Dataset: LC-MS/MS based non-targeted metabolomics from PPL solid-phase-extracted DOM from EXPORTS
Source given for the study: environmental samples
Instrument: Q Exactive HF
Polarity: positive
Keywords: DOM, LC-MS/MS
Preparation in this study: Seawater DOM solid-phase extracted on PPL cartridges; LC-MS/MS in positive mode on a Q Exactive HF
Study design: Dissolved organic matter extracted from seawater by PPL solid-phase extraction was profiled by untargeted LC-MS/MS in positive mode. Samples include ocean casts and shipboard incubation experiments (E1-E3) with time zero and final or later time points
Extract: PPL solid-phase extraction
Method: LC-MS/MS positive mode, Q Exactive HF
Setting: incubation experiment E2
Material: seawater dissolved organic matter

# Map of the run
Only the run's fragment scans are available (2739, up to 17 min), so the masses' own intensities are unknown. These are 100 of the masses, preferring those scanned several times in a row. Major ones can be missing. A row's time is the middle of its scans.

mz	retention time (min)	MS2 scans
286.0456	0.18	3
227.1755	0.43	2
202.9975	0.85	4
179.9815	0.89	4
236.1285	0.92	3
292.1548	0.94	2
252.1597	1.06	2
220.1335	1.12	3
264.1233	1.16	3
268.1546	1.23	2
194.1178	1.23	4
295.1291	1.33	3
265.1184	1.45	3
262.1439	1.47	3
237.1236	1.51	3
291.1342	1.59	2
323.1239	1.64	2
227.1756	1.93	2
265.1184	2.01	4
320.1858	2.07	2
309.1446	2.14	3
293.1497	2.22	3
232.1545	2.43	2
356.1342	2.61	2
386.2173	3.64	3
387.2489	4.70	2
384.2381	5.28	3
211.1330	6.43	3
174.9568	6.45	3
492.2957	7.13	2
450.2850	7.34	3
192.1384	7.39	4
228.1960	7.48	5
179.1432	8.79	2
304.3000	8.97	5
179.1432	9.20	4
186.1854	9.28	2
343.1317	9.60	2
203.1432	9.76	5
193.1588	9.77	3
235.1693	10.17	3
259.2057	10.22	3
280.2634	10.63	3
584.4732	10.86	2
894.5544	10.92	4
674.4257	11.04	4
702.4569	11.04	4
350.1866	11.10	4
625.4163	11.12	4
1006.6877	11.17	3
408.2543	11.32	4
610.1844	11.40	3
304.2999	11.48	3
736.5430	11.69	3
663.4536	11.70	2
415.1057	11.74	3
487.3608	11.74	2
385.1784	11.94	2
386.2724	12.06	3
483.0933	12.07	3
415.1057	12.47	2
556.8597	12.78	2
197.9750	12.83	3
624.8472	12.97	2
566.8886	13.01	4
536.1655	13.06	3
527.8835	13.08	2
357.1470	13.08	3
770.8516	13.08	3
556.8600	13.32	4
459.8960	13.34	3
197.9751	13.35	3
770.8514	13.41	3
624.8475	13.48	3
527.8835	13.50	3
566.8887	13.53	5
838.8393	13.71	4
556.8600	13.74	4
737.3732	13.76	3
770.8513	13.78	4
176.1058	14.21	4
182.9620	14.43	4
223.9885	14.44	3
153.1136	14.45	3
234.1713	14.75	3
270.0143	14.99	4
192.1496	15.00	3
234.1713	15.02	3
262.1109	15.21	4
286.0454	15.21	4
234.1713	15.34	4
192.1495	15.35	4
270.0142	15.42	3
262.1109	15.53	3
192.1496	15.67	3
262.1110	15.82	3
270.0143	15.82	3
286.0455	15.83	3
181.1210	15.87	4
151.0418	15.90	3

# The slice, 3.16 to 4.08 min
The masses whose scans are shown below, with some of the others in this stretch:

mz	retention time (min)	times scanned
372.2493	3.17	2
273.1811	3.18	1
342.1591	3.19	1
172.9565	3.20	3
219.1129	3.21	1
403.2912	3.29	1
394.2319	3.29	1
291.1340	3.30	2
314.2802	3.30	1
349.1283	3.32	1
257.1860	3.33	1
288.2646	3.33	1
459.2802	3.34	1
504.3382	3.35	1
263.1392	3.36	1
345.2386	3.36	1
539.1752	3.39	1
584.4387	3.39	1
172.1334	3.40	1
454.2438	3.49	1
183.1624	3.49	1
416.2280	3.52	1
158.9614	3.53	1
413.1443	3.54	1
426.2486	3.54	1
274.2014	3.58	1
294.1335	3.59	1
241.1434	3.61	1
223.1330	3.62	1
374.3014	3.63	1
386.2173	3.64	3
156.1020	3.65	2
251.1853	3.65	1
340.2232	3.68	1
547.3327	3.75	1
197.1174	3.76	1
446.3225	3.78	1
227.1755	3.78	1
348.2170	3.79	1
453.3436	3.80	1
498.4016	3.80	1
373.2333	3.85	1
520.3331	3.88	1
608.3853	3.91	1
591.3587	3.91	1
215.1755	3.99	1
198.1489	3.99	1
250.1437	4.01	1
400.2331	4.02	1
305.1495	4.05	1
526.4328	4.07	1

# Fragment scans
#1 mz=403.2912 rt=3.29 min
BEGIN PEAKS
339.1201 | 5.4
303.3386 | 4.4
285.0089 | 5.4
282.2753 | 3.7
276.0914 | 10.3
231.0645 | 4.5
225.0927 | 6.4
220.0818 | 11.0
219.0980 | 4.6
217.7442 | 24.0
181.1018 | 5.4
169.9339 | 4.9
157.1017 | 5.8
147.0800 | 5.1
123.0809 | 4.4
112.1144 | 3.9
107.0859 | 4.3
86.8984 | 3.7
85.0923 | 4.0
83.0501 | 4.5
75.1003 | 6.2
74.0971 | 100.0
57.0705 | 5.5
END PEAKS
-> By mass alone: 157.1017 C12H13+, 74.0971 C4H12N+, 57.0705 C4H9+. No formula scored well. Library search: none.

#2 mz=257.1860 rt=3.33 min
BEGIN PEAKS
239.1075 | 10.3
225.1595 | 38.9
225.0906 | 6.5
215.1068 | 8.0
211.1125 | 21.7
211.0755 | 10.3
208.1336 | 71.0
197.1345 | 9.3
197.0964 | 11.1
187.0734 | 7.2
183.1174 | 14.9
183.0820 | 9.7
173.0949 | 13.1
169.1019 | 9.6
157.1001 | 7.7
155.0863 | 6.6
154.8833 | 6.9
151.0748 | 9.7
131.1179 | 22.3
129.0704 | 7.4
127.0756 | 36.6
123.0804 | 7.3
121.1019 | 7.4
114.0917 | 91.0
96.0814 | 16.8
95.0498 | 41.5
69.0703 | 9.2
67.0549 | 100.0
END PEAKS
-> Ion C13H25N2O3+, likely [M+H]+ of C13H24N2O3; structure open.
Peak formulas, by exact mass: m/z 67.0549 C5H7+; m/z 69.0703 C5H9+; m/z 95.0498 C6H7O+; m/z 96.0814 C6H10N+; m/z 114.0917 C6H12NO+; m/z 121.1019 C9H13+; m/z 123.0804 C8H11O+; m/z 127.0756 C7H11O2+; m/z 129.0704 C10H9+; m/z 131.1179 C6H15N2O+; m/z 208.1336 C12H18NO2+; m/z 225.1595 C12H21N2O2+

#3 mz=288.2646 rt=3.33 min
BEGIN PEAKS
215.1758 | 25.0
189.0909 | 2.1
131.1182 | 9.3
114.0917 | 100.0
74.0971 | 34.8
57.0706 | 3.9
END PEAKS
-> Formula candidates: C15H34N3O2+ 0.70. The first would be C15H33N3O2 as [M+H]+. Under C15H34N3O2+: assigned product ions: 215.1758 C11H23N2O2+, 131.1182 C6H15N2O+, 114.0917 C6H12NO+, 74.0971 C4H12N+. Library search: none.

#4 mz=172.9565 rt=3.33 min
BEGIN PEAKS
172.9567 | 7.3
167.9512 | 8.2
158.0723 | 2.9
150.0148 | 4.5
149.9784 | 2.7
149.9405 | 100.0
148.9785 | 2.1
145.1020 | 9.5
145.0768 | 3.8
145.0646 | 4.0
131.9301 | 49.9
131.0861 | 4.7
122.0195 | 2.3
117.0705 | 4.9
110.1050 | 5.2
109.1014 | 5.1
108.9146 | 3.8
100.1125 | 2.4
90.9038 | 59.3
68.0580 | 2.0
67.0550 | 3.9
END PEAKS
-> Reads as inorganic or metal-containing ion.

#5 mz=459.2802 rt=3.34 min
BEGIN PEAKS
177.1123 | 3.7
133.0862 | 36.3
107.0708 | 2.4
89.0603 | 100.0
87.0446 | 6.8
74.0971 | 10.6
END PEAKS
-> decaethylene glycol, OCCOCCOCCOCCOCCOCCOCCOCCOCCOCCO; C20H42O11, [M+H]+. No standard was run. Class: Organooxygen compounds.
Peak formulas, by exact mass: m/z 87.0446 C4H7O2+; m/z 89.0603 C4H9O2+; m/z 133.0862 C6H13O3+
Ranked candidates for C20H42O11 [M+H]+: 90% decaethylene glycol, OCCOCCOCCOCCOCCOCCOCCOCCOCCOCCO; 10% not listed

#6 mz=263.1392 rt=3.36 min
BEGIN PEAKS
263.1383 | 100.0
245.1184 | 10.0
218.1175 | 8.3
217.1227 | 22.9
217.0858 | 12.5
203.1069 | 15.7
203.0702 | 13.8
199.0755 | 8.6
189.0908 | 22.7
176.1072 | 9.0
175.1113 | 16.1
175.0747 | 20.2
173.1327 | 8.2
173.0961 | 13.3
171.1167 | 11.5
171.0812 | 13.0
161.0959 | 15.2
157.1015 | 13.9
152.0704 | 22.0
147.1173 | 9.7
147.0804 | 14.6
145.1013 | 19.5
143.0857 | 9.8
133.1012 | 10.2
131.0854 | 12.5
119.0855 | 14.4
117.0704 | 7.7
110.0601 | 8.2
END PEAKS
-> Ion formula probably C14H19N2O3+.
Peak formulas, by exact mass: m/z 110.0601 C6H8NO+; m/z 117.0704 C9H9+; m/z 119.0855 C9H11+; m/z 131.0854 C10H11+; m/z 133.1012 C10H13+; m/z 143.0857 C11H11+; m/z 145.1013 C11H13+; m/z 147.0804 C10H11O+; m/z 147.1173 C11H15+; m/z 152.0704 C8H10NO2+; m/z 157.1015 C12H13+; m/z 161.0959 C11H13O+; m/z 171.0812 C12H11O+; m/z 171.1167 C13H15+; m/z 173.0961 C12H13O+; m/z 173.1327 C13H17+; m/z 175.1113 C12H15O+; m/z 176.1072 C11H14NO+; m/z 189.0908 C12H13O2+; m/z 199.0755 C13H11O2+; m/z 203.0702 C12H11O3+; m/z 203.1069 C13H15O2+; m/z 217.0858 C13H13O3+; m/z 218.1175 C13H16NO2+; m/z 263.1383 precursor

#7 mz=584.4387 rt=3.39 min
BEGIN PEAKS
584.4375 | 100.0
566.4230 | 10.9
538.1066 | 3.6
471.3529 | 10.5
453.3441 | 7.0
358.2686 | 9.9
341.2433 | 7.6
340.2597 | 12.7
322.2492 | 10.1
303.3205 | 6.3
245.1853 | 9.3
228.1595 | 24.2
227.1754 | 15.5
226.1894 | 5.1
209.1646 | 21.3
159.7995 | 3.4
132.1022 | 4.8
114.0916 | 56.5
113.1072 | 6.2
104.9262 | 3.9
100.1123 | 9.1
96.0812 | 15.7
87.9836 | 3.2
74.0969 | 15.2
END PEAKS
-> [M+H]+ of C30H57N5O6, probably NCCCCCC(=O)NCCCCCC(=O)NCCCCCC(=O)NCCCCCC(=O)NCCCCCC(=O)O. Class: Fatty Acyls.
Peak formulas, by exact mass: m/z 74.0969 C4H12N+; m/z 96.0812 C6H10N+; m/z 100.1123 C6H14N+; m/z 113.1072 C6H13N2+; m/z 114.0916 C6H12NO+; m/z 132.1022 C6H14NO2+; m/z 209.1646 C12H21N2O+; m/z 227.1754 C12H23N2O2+; m/z 228.1595 C12H22NO3+; m/z 322.2492 C18H32N3O2+; m/z 340.2597 C18H34N3O3+; m/z 341.2433 C16H31N5O3+•; m/z 453.3441 C24H45N4O4+; m/z 584.4375 precursor
Ranked candidates for C30H57N5O6 [M+H]+: 78% NCCCCCC(=O)NCCCCCC(=O)NCCCCCC(=O)NCCCCCC(=O)NCCCCCC(=O)O; 22% not listed

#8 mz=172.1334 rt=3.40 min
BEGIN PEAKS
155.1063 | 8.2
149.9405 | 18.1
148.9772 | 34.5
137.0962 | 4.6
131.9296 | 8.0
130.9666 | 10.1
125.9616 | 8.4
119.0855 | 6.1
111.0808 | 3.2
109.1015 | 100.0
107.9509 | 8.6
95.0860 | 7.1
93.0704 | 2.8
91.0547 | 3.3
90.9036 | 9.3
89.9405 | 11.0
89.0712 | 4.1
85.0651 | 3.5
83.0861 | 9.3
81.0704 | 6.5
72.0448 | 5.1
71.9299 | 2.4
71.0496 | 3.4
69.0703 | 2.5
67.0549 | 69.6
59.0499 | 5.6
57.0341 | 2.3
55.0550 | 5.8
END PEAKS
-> Ion C9H18NO2+, likely [M+NH4]+ of C9H14O2; structure open.
Peak formulas, by exact mass: m/z 55.0550 C4H7+; m/z 59.0499 C3H7O+; m/z 67.0549 C5H7+; m/z 81.0704 C6H9+; m/z 83.0861 C6H11+; m/z 95.0860 C7H11+; m/z 109.1015 C8H13+; m/z 119.0855 C9H11+; m/z 137.0962 C9H13O+; m/z 155.1063 C9H15O2+

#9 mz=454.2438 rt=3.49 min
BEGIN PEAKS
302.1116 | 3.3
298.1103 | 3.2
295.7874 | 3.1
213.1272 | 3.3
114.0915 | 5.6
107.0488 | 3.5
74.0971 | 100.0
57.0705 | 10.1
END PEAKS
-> By mass alone: 114.0915 C6H12NO+, 74.0971 C4H12N+, 57.0705 C4H9+. No formula scored well. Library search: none.

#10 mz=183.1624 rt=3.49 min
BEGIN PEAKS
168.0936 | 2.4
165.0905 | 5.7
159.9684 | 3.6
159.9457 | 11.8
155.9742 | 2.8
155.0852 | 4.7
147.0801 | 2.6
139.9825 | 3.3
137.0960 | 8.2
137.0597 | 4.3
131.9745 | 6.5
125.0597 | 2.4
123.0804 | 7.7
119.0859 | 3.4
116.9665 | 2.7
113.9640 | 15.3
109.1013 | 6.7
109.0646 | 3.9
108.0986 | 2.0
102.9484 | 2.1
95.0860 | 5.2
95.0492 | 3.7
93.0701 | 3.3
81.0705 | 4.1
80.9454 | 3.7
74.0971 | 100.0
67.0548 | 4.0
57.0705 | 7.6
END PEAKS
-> By mass alone: 109.1013 C8H13+, 74.0971 C4H12N+. No formula scored well. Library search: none.

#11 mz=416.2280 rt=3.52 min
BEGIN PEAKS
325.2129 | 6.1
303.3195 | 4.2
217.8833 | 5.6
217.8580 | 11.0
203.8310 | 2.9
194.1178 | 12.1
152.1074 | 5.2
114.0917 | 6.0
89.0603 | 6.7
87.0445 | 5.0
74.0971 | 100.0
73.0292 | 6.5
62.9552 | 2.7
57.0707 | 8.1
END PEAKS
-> Ion formula probably C20H34NO8+. Another ion of the same compound would help confirm this.
Peak formulas, by exact mass: m/z 57.0707 C4H9+; m/z 73.0292 C3H5O2+; m/z 74.0971 C4H12N+; m/z 87.0445 C4H7O2+; m/z 89.0603 C4H9O2+; m/z 114.0917 C6H12NO+; m/z 152.1074 C9H14NO+; m/z 194.1178 C11H16NO2+

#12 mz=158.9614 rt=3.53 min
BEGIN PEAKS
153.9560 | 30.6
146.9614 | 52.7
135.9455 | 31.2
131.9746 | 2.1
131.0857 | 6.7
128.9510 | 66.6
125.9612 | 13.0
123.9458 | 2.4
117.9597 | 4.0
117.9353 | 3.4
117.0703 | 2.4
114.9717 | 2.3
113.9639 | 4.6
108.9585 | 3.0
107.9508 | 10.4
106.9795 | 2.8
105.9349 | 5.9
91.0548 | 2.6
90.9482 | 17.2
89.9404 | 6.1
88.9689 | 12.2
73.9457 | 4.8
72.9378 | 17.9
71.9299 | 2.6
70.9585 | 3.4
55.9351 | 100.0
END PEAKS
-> Reads as salt cluster ion.

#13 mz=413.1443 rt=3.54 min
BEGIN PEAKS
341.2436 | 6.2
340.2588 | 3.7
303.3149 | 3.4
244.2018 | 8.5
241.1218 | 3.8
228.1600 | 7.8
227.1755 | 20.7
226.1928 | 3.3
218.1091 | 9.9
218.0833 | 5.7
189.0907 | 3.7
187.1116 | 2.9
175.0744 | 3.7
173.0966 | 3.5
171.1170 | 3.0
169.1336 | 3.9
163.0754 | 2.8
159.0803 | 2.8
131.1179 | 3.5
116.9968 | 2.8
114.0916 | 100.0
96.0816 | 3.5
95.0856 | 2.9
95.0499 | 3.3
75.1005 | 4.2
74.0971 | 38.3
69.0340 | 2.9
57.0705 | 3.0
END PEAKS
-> Ion formula probably C19H25O10+. This scan alone may not settle the call. Some main peaks are unassigned, so the spectrum may be mixed.

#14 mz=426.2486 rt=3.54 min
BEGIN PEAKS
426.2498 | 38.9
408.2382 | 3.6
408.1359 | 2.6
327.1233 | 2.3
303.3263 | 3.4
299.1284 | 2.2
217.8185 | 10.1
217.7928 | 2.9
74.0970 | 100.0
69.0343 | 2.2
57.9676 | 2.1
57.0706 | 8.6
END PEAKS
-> Formula candidates: C22H36NO7+ 0.81. The first would be C22H35NO7 as [M+H]+. Under C22H36NO7+: assigned ions: 74.0970 C4H12N+, 57.0706 C4H9+. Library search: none.

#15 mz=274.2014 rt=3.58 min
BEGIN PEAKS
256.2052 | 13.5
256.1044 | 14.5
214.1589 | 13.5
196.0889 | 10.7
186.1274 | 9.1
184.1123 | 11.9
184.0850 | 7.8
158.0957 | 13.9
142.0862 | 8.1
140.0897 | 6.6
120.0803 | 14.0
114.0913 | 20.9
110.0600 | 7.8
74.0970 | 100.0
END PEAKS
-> By mass alone: 142.0862 C7H12NO2+, 114.0913 C6H12NO+, 74.0970 C4H12N+. Formula candidates: C14H28NO4+ 0.46. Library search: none.

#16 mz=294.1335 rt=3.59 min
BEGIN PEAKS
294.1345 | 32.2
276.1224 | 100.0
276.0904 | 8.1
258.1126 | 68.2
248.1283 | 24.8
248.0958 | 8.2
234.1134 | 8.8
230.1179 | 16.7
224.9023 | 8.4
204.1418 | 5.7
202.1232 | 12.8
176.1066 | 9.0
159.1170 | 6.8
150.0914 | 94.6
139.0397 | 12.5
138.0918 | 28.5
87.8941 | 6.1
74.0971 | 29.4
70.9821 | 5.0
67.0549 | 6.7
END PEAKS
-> Ion C15H20NO5+, likely [M+H]+ of C15H19NO5; structure open.
Peak formulas, by exact mass: m/z 67.0549 C5H7+; m/z 74.0971 C4H12N+; m/z 138.0918 C8H12NO+; m/z 139.0397 C7H7O3+; m/z 150.0914 C9H12NO+; m/z 159.1170 C12H15+; m/z 176.1066 C11H14NO+; m/z 202.1232 C13H16NO+; m/z 230.1179 C14H16NO2+; m/z 234.1134 C13H16NO3+; m/z 248.1283 C14H18NO3+; m/z 258.1126 C15H16NO3+; m/z 294.1345 precursor

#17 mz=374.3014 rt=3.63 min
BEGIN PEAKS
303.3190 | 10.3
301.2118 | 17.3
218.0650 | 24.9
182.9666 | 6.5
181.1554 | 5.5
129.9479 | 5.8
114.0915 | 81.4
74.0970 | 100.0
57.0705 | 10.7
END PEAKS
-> By mass alone: 114.0915 C6H12NO+, 74.0970 C4H12N+, 57.0705 C4H9+. Formula candidates: C19H40N3O4+ 0.10. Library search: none.

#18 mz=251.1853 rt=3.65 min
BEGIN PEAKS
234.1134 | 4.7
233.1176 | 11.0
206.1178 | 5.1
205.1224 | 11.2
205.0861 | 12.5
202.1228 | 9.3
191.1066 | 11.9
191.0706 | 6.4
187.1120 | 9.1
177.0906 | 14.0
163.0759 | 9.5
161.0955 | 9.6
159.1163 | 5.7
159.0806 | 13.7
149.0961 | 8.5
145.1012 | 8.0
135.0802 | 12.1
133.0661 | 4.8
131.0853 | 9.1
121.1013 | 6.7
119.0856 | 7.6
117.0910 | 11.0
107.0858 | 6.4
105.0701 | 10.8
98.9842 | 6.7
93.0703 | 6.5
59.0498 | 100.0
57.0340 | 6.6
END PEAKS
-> Ion C12H27O5+, likely [M+H]+ of C12H26O5; structure open. Class: Organooxygen compounds.
Peak formulas, by exact mass: m/z 57.0340 C3H5O+; m/z 59.0498 C3H7O+; m/z 93.0703 C7H9+; m/z 105.0701 C8H9+; m/z 107.0858 C8H11+; m/z 117.0910 C6H13O2+; m/z 119.0856 C9H11+; m/z 121.1013 C9H13+; m/z 131.0853 C10H11+; m/z 135.0802 C9H11O+; m/z 149.0961 C10H13O+
Ranked candidates for C12H26O5 [M+H]+: 44% Tetrapropylene glycol, CC(O)COC(C)COC(C)COC(C)CO; 5% CC(O)COC(C)COCC(C)OCC(C)O; 51% not listed

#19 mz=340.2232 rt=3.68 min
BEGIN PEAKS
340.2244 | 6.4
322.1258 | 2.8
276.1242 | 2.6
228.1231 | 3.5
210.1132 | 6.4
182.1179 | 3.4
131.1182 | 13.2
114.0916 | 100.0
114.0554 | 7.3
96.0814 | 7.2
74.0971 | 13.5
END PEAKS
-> Ion C17H30N3O4+, likely [M+H]+ of C17H29N3O4; structure open.
Peak formulas, by exact mass: m/z 74.0971 C4H12N+; m/z 96.0814 C6H10N+; m/z 114.0554 C5H8NO2+; m/z 114.0916 C6H12NO+; m/z 131.1182 C6H15N2O+; m/z 210.1132 C11H16NO3+; m/z 340.2244 precursor

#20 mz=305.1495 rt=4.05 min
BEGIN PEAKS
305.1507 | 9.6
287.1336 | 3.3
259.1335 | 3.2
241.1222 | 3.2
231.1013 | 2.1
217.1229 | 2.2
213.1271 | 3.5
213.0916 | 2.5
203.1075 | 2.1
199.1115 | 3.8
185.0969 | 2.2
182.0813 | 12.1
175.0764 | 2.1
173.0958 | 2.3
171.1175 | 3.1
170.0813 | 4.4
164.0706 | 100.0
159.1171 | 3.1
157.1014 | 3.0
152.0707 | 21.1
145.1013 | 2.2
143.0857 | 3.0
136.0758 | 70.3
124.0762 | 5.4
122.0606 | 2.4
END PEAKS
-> Ion formula C16H21N2O4+; adduct and structure open.
Peak formulas, by exact mass: m/z 124.0762 C7H10NO+; m/z 136.0758 C8H10NO+; m/z 152.0707 C8H10NO2+; m/z 164.0706 C9H10NO2+; m/z 170.0813 C8H12NO3+; m/z 182.0813 C9H12NO3+; m/z 305.1507 precursor

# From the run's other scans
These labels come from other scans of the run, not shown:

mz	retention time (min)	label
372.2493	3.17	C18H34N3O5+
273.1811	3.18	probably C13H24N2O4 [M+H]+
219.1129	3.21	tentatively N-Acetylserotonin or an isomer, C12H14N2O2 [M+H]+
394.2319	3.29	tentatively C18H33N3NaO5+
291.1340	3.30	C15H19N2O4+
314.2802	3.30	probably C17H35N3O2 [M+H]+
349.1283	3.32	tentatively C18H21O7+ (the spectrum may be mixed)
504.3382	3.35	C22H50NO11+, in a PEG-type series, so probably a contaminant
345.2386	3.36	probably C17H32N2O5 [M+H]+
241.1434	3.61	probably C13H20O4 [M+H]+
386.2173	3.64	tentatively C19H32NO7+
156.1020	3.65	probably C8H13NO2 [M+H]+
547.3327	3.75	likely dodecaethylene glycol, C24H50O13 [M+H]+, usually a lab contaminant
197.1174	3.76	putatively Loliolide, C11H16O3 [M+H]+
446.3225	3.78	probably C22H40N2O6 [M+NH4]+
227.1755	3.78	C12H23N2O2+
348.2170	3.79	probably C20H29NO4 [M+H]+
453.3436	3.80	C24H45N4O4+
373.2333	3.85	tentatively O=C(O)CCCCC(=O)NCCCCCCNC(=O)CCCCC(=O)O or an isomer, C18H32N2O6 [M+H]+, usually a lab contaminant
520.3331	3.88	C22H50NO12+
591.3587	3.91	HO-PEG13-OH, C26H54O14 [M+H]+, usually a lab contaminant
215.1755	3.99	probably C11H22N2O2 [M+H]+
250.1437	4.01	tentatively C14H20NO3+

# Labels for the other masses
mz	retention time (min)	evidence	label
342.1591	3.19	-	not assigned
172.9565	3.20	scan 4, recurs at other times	probably an inorganic or metal-containing ion (perhaps background, or a peak's tail)
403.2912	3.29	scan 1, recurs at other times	not assigned (perhaps background, or a peak's tail)
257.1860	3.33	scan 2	probably C13H24N2O3 [M+H]+
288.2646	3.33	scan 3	not assigned
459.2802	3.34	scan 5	decaethylene glycol, C20H42O11 [M+H]+, usually a lab contaminant
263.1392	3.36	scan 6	tentatively C14H19N2O3+
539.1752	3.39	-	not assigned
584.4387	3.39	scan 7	likely NCCCCCC(=O)NCCCCCC(=O)NCCCCCC(=O)NCCCCCC(=O)NCCCCCC(=O)O, C30H57N5O6 [M+H]+, usually a lab contaminant
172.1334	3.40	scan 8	probably C9H14O2 [M+NH4]+
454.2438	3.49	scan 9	not assigned
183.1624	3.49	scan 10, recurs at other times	not assigned (perhaps background, or a peak's tail)
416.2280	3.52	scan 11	tentatively C20H34NO8+
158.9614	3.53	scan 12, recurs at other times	probably a salt cluster ion (perhaps background, or a peak's tail)
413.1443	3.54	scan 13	tentatively C19H25O10+ (the spectrum may be mixed)
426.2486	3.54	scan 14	not assigned
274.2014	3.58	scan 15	not assigned
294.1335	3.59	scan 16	probably C15H19NO5 [M+H]+
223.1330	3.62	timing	probably [M+H-H2O]+ of the molecule that gives 241.1434 (C13H20O4)
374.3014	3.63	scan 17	not assigned
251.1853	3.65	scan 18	probably C12H26O5 [M+H]+
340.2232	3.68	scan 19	probably C17H29N3O4 [M+H]+
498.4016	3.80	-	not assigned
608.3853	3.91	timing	probably [M+NH4]+ of the molecule that gives 591.3587 (HO-PEG13-OH), usually a lab contaminant
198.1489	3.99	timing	probably [M+H-NH3]+ of the molecule that gives 215.1755 (C11H22N2O2)
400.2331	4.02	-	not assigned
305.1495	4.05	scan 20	C16H21N2O4+
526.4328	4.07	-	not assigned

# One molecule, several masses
- At 3.61 min, 2 masses probably come from one molecule, C13H20O4: 241.1434 [M+H]+ and 223.1330 [M+H-H2O]+.
- At 3.91 min, 2 masses probably come from one molecule, HO-PEG13-OH (C26H54O14), usually a lab contaminant: 591.3587 [M+H]+ and 608.3853 [M+NH4]+.
- At 3.99 min, 2 masses probably come from one molecule, C11H22N2O2: 215.1755 [M+H]+ and 198.1489 [M+H-NH3]+.